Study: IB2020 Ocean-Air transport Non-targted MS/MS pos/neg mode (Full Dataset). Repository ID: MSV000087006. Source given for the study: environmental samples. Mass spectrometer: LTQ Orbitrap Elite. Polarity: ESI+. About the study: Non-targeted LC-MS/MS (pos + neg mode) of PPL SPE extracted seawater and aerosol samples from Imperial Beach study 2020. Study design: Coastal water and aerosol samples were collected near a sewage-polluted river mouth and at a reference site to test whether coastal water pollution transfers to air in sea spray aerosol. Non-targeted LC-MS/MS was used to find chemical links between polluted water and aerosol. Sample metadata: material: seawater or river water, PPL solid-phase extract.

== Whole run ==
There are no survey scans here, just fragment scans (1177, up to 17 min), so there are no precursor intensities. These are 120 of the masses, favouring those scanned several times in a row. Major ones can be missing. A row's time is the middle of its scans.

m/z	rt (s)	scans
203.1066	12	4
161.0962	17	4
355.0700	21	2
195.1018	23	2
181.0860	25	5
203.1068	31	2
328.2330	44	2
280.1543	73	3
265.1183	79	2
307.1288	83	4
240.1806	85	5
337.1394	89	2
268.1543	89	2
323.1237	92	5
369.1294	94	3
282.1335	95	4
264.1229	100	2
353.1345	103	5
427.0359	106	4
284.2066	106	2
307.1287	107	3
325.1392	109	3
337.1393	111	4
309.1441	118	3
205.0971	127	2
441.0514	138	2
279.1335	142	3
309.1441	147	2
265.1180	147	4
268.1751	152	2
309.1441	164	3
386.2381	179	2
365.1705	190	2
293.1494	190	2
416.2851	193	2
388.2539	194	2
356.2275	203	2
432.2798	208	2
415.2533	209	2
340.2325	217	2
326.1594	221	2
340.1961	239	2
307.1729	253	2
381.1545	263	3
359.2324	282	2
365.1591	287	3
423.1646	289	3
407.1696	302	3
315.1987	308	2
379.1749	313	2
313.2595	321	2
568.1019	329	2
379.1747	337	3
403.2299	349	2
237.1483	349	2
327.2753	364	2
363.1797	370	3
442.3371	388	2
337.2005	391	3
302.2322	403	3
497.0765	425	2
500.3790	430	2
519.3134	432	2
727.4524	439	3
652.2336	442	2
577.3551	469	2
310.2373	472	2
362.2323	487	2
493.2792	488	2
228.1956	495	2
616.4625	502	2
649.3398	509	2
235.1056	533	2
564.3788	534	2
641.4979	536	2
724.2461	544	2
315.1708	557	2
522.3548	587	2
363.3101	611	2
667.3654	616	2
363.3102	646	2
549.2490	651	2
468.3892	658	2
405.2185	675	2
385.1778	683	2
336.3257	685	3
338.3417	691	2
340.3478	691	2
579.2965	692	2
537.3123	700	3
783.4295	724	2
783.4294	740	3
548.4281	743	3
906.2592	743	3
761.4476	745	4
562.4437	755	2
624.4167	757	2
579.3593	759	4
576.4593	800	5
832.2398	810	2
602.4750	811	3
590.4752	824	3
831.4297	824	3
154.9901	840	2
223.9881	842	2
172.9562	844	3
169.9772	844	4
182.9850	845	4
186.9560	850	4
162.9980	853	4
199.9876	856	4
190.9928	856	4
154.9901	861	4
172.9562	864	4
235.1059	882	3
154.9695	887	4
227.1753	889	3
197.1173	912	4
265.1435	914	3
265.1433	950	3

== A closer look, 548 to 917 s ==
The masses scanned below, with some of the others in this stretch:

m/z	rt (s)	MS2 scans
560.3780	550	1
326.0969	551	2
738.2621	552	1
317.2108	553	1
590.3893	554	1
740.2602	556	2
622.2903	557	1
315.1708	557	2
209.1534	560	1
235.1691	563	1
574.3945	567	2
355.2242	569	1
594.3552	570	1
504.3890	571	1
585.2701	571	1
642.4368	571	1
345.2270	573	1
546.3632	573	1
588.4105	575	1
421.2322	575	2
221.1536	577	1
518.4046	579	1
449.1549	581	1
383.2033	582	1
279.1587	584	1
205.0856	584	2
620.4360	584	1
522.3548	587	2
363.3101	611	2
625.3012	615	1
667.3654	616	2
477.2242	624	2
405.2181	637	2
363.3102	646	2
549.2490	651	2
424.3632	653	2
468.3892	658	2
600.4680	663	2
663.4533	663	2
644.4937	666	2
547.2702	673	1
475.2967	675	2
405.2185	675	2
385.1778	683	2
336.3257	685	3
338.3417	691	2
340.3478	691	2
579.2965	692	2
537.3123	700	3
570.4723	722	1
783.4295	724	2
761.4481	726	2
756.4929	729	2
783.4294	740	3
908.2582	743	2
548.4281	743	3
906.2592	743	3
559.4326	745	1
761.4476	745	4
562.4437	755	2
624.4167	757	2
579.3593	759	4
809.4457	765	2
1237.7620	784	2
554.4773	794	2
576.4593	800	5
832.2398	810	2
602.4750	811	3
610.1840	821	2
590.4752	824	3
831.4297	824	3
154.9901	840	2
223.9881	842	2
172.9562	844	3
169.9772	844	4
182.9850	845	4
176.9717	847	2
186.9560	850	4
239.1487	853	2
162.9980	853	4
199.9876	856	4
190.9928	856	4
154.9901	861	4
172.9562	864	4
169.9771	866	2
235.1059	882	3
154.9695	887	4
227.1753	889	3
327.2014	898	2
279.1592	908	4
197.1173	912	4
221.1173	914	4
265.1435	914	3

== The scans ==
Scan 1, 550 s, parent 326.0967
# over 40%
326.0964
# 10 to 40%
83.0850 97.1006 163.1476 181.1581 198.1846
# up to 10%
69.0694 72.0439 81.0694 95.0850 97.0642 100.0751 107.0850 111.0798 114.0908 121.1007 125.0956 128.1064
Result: Fragments with one fitting formula: 128.1064 C7H14NO+, 125.0956 C8H13O+, 121.1007 C9H13+, 114.0908 C6H12NO+, 111.0798 C7H11O+, 107.0850 C8H11+, 100.0751 C5H10NO+, 97.1006 C7H13+, 97.0642 C6H9O+, 95.0850 C7H11+, 83.0850 C6H11+, 81.0694 C6H9+, 72.0439 C3H6NO+, 69.0694 C5H9+.

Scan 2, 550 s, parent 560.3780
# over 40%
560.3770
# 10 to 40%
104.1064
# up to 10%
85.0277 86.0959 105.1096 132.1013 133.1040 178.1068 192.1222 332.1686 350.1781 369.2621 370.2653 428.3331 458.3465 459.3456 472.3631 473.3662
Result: Fragments with one fitting formula: 132.1013 C6H14NO2+, 104.1064 C5H14NO+. Often a marker: 104.1064 (choline); isomers are possible.

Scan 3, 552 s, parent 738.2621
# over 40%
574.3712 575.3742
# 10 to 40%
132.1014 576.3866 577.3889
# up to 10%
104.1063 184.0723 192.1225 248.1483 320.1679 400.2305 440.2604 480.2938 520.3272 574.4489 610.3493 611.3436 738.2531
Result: Fragments with one fitting formula: 132.1014 C6H14NO2+, 104.1063 C5H14NO+.

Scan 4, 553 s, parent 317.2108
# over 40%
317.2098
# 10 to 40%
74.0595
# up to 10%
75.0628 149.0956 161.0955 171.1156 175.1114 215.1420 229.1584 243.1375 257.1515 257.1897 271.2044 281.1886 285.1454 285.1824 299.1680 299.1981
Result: Likely formula C20H28O3 ([M+H]+, ion C20H29O3+).

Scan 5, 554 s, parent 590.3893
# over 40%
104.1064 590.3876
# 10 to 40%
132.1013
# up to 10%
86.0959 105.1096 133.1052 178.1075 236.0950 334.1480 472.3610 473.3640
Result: Fragments with one fitting formula: 132.1013 C6H14NO2+, 104.1064 C5H14NO+. Often a marker: 104.1064 (choline); isomers are possible. Candidate ion formulas, none certain: C30H56NO10+ 0.74.

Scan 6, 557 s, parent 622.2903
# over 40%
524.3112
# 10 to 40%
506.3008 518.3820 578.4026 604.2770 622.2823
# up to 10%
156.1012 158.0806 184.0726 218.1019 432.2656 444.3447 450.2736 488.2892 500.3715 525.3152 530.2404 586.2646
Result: Losses from the precursor: H2O to 604.2770, H3PO4 to 524.3112. Fragments with one fitting formula: 156.1012 C8H14NO2+. Candidate ion formulas, none certain: C33H46NNaO7P+ 0.21.

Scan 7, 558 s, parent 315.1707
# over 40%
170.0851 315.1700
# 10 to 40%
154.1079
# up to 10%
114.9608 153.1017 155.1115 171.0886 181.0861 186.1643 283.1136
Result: Fragments with one fitting formula: 154.1079 C6H12N5+, 153.1017 C8H13N2O+.

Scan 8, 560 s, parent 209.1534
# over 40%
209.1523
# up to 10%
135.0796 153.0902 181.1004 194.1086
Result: Likely formula C13H20O2 ([M+H]+, ion C13H21O2+).

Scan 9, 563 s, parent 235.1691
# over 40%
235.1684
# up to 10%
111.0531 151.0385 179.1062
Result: Likely formula C15H22O2 ([M+H]+, ion C15H23O2+).

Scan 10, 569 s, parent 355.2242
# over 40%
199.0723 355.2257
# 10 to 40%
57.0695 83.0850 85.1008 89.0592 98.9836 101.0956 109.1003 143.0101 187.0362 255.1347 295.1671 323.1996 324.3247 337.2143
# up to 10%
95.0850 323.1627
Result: Best ion formula, uncertain: C23H31O3+.
Peaks: 355.2257 C23H31O3+ precursor | 337.2143 C23H29O2+ | 323.1996 C22H27O2+ | 295.1671 C20H23O2+ | 109.1003 C8H13+ | 101.0956 C6H13O+ | 95.0850 C7H11+ | 85.1008 C6H13+ | 83.0850 C6H11+ | 57.0695 C4H9+

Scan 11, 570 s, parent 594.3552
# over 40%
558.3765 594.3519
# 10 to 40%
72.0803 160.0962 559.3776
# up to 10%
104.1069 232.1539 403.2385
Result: Losses from the precursor: HCl to 558.3765. Fragments with one fitting formula: 160.0962 C7H14NO3+, 72.0803 C4H10N+.

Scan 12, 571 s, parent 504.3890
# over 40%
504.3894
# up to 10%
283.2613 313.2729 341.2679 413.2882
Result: Best ion formula, uncertain: C27H54NO7+. A better scan would help confirm this.
Peaks: 504.3894 C27H54NO7+ precursor | 341.2679 C20H37O4+ | 313.2729 C19H37O3+ | 283.2613 C18H35O2+

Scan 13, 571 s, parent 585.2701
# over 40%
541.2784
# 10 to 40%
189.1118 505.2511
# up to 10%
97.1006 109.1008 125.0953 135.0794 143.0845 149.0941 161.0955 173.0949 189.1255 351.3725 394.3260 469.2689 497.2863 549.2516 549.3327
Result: Best ion formula, uncertain: C33H37N4O6+. Likely class: Tetrapyrroles and derivatives.
Possible structures for C33H36N4O6 [M+H]+ (probability): C=Cc1c2[nH]c(c1C)C=C1NC(=C(CC(=O)O)c3[nH]c(cc3C(=O)O)C=c3[nH]c(c(C)c3CC)=C2)C(CCC(=O)O)C1C, p=0.11 | CCc1c2[nH]c(c1=CO)=Cc1[nH]c(c(C)c1C)C=C1NC(C3=c4[nH]c(c(C)c4C(=O)C3C(=O)O)=C2)C(CCC(=O)O)C1C, p=0.05 | C=Cc1c2[nH]c(c1C)C=C1NC(=C(CC(=O)O)c3[nH]c(c(C)c3C(=O)O)C=c3[nH]c(cc3CC)=C2)C(CCC(=O)O)C1C, p=0.04 | C=Cc1c2[nH]c(c1C)C=C1NC(=C(C(=O)O)c3[nH]c(c(C)c3C(=O)O)C=c3[nH]c(c(C)c3CC)=C2)C(CCC(=O)O)C1C, p=0.04 | something else, p=0.76
Peaks: 541.2784 C32H37N4O4+ | 173.0949 C12H13O+ | 135.0794 C9H11O+ | 125.0953 C8H13O+ | 109.1008 C8H13+ | 97.1006 C7H13+

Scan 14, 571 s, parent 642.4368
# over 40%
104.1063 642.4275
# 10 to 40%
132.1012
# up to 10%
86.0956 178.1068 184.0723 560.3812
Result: Fragments with one fitting formula: 132.1012 C6H14NO2+, 104.1063 C5H14NO+. Often a marker: 104.1063 (choline); isomers are possible. Candidate ion formulas, none certain: C38H60NO7+ 0.47.

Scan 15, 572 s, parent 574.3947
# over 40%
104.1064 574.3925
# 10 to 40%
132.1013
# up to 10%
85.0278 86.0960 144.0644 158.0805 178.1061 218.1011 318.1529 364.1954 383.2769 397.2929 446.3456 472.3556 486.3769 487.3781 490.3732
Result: Candidate ion formulas, none certain: C30H56NO9+ 0.77. Assuming C30H56NO9+: assigned product ions: 490.3732 C26H52NO7+, 486.3769 C27H52NO6+, 446.3456 C24H48NO6+, 397.2929 C23H41O5+, 383.2769 C22H39O5+, 364.1954 C16H30NO8+, 318.1529 C14H24NO7+, 218.1011 C9H16NO5+, 158.0805 C7H12NO3+.

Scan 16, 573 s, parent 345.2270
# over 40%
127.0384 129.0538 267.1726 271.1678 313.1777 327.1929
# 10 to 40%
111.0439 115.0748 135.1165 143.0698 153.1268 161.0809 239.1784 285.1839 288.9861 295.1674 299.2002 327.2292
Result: Ion formula C18H33O6+; adduct and structure open. A better scan would help confirm this.

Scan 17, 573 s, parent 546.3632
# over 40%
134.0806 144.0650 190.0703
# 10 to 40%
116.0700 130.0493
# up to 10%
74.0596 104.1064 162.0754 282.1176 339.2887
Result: Best ion formula, uncertain: C28H52NO9+.
Peaks: 282.1176 C10H20NO8+ | 190.0703 C7H12NO5+ | 162.0754 C6H12NO4+ | 144.0650 C6H10NO3+ | 134.0806 C5H12NO3+ | 130.0493 C5H8NO3+ | 116.0700 C5H10NO2+ | 74.0596 C3H8NO+

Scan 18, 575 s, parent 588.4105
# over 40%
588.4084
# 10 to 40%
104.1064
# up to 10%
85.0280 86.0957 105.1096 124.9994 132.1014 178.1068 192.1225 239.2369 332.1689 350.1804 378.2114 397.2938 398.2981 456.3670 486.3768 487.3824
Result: Candidate ion formulas, none certain: C31H58NO9+ 0.77. Assuming C31H58NO9+: peaks explained: 486.3768 C27H52NO6+, 456.3670 C26H50NO5+, 397.2938 C23H41O5+, 350.1804 C15H28NO8+, 332.1689 C15H26NO7+, 178.1068 C7H16NO4+, 85.0280 C4H5O2+.

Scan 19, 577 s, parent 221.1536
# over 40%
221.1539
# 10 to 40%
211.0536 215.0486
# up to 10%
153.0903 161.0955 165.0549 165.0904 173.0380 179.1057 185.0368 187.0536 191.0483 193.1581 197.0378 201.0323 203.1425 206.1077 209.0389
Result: Likely formula C14H20O2 ([M+H]+, ion C14H21O2+).

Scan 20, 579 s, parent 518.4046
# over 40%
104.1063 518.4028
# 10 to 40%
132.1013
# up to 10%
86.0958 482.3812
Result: [M+H]+ of C28H55NO7; a weak lead is LDGCC 18:0, CCCCCCCCCCCCCCCCCC(=O)OCC(O)COC(OCC[N+](C)(C)C)C(=O)[O-] or something close to it.
Peaks: 518.4028 C28H56NO7+ precursor | 482.3812 C28H52NO5+ | 132.1013 C6H14NO2+ | 104.1063 C5H14NO+

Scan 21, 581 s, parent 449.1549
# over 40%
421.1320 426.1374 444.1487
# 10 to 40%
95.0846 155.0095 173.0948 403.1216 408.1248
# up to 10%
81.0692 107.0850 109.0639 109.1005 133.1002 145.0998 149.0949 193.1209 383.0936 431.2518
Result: Fragments with one fitting formula: 133.1002 C10H13+, 109.1005 C8H13+, 107.0850 C8H11+, 95.0846 C7H11+, 81.0692 C6H9+.

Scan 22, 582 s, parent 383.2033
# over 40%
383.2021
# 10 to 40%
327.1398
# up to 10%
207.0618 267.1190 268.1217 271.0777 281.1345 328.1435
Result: Likely Tributyl citrate, CCCCOC(=O)CC(O)(CC(=O)OCCCC)C(=O)OCCCC (C18H32O7, [M+Na]+). Likely class: Carboxylic acids and derivatives.
Possible structures for C18H32O7 [M+Na]+ (probability): Tributyl citrate, CCCCOC(=O)CC(O)(CC(=O)OCCCC)C(=O)OCCCC, p=0.86 | tris(2-methylpropyl) 2-hydroxypropane-1,2,3-tricarboxylate, CC(C)COC(=O)CC(O)(CC(=O)OCC(C)C)C(=O)OCC(C)C, p=0.06 | something else, p=0.08
Peaks: 383.2021 C18H32NaO7+ precursor | 327.1398 C14H24NaO7+ | 281.1345 C13H22NaO5+ | 267.1190 C12H20NaO5+ | 207.0618 C9H12NaO4+

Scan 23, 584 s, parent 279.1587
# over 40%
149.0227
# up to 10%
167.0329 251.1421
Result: Likely formula C16H22O4 ([M+H]+, ion C16H23O4+). Likely class: Benzene and substituted derivatives.
Peaks: 149.0227 C8H5O3+

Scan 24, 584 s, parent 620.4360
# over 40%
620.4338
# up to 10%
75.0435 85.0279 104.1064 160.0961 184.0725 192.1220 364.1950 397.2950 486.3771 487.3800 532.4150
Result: Best ion formula, uncertain: C32H62NO10+. A better scan would help confirm this.
Peaks: 620.4338 C32H62NO10+ precursor | 486.3771 C27H52NO6+ | 364.1950 C16H30NO8+ | 192.1220 C8H18NO4+ | 160.0961 C7H14NO3+ | 85.0279 C4H5O2+ | 75.0435 C3H7O2+

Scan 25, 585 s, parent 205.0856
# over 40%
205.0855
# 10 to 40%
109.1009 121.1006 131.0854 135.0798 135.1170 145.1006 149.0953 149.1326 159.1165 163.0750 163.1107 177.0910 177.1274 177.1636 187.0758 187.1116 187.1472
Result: Ion formula C12H13O3+; adduct and structure open. Possibly formed in the source.

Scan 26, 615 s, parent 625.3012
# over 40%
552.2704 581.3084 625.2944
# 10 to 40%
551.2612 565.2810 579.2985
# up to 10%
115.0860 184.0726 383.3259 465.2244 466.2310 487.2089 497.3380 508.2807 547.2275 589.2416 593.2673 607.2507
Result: Losses from the precursor: CO2 to 581.3084. Fragments with one fitting formula: 115.0860 C5H11N2O+. Candidate ion formulas, none certain: C36H41N4O6+ 0.25.

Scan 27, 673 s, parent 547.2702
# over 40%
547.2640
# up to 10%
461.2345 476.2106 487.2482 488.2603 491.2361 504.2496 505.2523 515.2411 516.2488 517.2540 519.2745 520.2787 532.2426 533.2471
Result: Losses from the precursor: CO to 519.2745, CH4O to 515.2411, C2H4O2 to 487.2482.

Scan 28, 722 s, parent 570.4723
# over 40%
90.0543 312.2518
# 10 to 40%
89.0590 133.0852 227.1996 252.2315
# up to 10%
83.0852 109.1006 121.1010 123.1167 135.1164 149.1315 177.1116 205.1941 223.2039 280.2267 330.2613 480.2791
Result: Best ion formula, uncertain: C33H64NO6+.
Peaks: 330.2613 C18H36NO4+ | 312.2518 C18H34NO3+ | 280.2267 C17H30NO2+ | 252.2315 C16H30NO+ | 227.1996 C14H27O2+ | 223.2039 C15H27O+ | 205.1941 C15H25+ | 149.1315 C11H17+ | 135.1164 C10H15+ | 123.1167 C9H15+ | 121.1010 C9H13+ | 109.1006 C8H13+

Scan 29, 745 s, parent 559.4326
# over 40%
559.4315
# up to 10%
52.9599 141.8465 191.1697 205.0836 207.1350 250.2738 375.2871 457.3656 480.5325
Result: Best ion formula, uncertain: C33H60NaO5+.
Peaks: 559.4315 C33H60NaO5+ precursor | 457.3656 C30H49O3+ | 375.2871 C24H39O3+ | 207.1350 C11H20NaO2+

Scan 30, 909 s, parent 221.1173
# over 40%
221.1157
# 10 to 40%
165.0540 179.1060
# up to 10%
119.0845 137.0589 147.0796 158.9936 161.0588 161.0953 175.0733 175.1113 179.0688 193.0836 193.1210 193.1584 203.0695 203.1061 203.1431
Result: Ion formula C13H17O3+; adduct and structure open.
Peaks: 221.1157 C13H17O3+ precursor | 203.1061 C13H15O2+ | 193.1210 C12H17O2+ | 179.1060 C11H15O2+ | 179.0688 C10H11O3+ | 175.1113 C12H15O+ | 165.0540 C9H9O3+ | 161.0953 C11H13O+ | 161.0588 C10H9O2+ | 147.0796 C10H11O+ | 137.0589 C8H9O2+ | 119.0845 C9H11+

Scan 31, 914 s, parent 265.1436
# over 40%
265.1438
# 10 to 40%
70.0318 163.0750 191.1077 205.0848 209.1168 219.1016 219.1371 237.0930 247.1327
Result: Ion formula C15H21O4+; adduct and structure open.
Possible structures for C15H20O4 [M+H]+ (probability): CC1Cc2c(CCCO)c3c(c(O)c2O1)CC(C)O3, p=0.23 | OCCCc1c2c(c(O)c3c1OCCC3)OCCC2, p=0.04 | CC1Cc2c(c(O)c3c(c2C(C)(C)O)OC(C)C3)O1, p=0.03 | CC(O)Cc1c2c(c(O)c3c1OCCC3)OCCC2, p=0.03 | CC1Cc2c(c(O)c3c(c2C(C)CO)OC(C)C3)O1, p=0.03 | something else, p=0.64
Peaks: 265.1438 C15H21O4+ precursor | 247.1327 C15H19O3+ | 219.1371 C14H19O2+ | 209.1168 C12H17O3+ | 205.0848 C12H13O3+ | 163.0750 C10H11O2+

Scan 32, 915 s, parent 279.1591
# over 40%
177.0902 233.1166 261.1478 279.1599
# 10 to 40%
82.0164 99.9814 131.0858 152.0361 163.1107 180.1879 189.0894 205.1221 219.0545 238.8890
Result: Ion formula C16H23O4+; adduct and structure open.
Possible structures for C16H22O4 [M+H]+ (probability): diethyl 2-ethyl-2-(4-methylphenyl)propanedioate, CCOC(=O)C(CC)(C(=O)OCC)c1ccc(C)cc1, p=0.13 | 3-(2-adamantylidene)-4-ethoxy-4-oxobutanoic acid, CCOC(=O)C(CC(=O)O)=C1C2CC3CC(C2)CC1C3, p=0.04 | something else, p=0.83
Peaks: 279.1599 C16H23O4+ precursor | 261.1478 C16H21O3+ | 233.1166 C14H17O3+ | 205.1221 C13H17O2+ | 189.0894 C12H13O2+ | 177.0902 C11H13O2+ | 163.1107 C11H15O+ | 131.0858 C10H11+

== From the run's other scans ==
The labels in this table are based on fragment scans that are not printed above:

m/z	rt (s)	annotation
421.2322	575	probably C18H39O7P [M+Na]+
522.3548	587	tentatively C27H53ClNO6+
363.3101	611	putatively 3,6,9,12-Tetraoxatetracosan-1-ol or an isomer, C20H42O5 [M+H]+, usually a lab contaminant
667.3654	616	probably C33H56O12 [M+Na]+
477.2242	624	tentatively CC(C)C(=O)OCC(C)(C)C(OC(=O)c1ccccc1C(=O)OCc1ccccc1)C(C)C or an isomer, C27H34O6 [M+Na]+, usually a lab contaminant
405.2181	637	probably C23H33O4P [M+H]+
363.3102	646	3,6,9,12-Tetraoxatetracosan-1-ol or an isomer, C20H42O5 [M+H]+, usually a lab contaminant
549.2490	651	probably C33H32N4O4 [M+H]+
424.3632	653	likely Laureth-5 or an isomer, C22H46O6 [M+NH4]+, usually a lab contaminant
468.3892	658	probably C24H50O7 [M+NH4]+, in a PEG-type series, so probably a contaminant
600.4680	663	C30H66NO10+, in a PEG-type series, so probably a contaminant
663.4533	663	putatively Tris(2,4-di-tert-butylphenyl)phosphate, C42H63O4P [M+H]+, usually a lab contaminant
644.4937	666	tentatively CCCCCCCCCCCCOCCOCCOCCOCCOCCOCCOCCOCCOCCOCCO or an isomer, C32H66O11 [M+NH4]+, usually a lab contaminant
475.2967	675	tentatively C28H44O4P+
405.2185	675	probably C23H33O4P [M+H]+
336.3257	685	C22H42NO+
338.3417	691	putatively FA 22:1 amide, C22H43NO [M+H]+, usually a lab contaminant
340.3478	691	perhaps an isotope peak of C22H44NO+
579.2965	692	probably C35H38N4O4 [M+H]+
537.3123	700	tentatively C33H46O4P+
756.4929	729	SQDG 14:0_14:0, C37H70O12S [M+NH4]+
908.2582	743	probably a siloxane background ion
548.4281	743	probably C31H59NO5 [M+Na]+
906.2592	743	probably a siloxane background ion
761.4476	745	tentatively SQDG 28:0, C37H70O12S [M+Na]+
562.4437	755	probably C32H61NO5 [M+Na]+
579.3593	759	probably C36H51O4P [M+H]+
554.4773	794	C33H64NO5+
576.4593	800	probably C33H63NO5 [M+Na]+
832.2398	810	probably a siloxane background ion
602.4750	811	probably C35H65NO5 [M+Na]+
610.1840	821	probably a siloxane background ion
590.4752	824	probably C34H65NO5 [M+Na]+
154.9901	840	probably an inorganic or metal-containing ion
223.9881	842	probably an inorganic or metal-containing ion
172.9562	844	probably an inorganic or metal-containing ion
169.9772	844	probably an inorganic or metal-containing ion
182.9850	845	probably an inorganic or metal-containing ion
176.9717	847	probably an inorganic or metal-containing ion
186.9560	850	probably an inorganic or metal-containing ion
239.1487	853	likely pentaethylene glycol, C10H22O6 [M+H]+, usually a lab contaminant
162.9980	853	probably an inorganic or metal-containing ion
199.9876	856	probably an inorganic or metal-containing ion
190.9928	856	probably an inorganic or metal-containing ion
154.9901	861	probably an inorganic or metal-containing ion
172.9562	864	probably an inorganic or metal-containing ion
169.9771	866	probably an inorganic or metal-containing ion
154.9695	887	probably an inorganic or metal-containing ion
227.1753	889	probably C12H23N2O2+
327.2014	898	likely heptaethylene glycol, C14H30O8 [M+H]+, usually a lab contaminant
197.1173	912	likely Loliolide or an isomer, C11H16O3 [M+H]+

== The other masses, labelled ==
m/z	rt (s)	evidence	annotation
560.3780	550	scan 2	unknown
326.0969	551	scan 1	unknown
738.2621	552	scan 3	unknown
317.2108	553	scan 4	probably C20H28O3 [M+H]+
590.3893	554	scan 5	unknown
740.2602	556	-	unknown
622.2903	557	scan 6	unknown
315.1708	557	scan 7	unknown
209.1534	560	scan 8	probably C13H20O2 [M+H]+
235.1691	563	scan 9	probably C15H22O2 [M+H]+
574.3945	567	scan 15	unknown
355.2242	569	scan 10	tentatively C23H31O3+
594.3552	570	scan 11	unknown
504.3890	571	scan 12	tentatively C27H54NO7+
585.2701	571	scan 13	tentatively C33H37N4O6+
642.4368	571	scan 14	unknown
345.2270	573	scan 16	probably C18H33O6+
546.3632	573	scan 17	tentatively C28H52NO9+
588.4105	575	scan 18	unknown
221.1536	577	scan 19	probably C14H20O2 [M+H]+
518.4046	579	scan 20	tentatively LDGCC 18:0 or an isomer, C28H55NO7 [M+H]+
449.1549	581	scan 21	unknown
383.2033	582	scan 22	likely Tributyl citrate, C18H32O7 [M+Na]+, usually a lab contaminant
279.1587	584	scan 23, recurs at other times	probably C16H22O4 [M+H]+ (perhaps background, or a peak's tail)
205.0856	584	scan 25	probably C12H13O3+
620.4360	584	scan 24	tentatively C32H62NO10+
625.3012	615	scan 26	unknown
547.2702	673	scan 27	unknown
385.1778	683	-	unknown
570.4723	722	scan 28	tentatively C33H64NO6+
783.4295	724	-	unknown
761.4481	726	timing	probably [M+Na]+ of the molecule that gives 756.4929 (SQDG 14:0_14:0)
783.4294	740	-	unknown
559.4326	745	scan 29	tentatively C33H60NaO5+
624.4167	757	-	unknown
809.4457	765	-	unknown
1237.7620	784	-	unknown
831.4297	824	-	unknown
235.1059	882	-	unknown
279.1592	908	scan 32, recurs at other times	C16H23O4+ (perhaps background, or a peak's tail)
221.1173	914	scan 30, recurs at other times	C13H17O3+ (perhaps background, or a peak's tail)
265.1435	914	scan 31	C15H21O4+

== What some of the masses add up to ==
- At 729 s, 2 masses probably come from one molecule, SQDG 14:0_14:0 (C37H70O12S): 756.4929 [M+NH4]+ and 761.4481 [M+Na]+.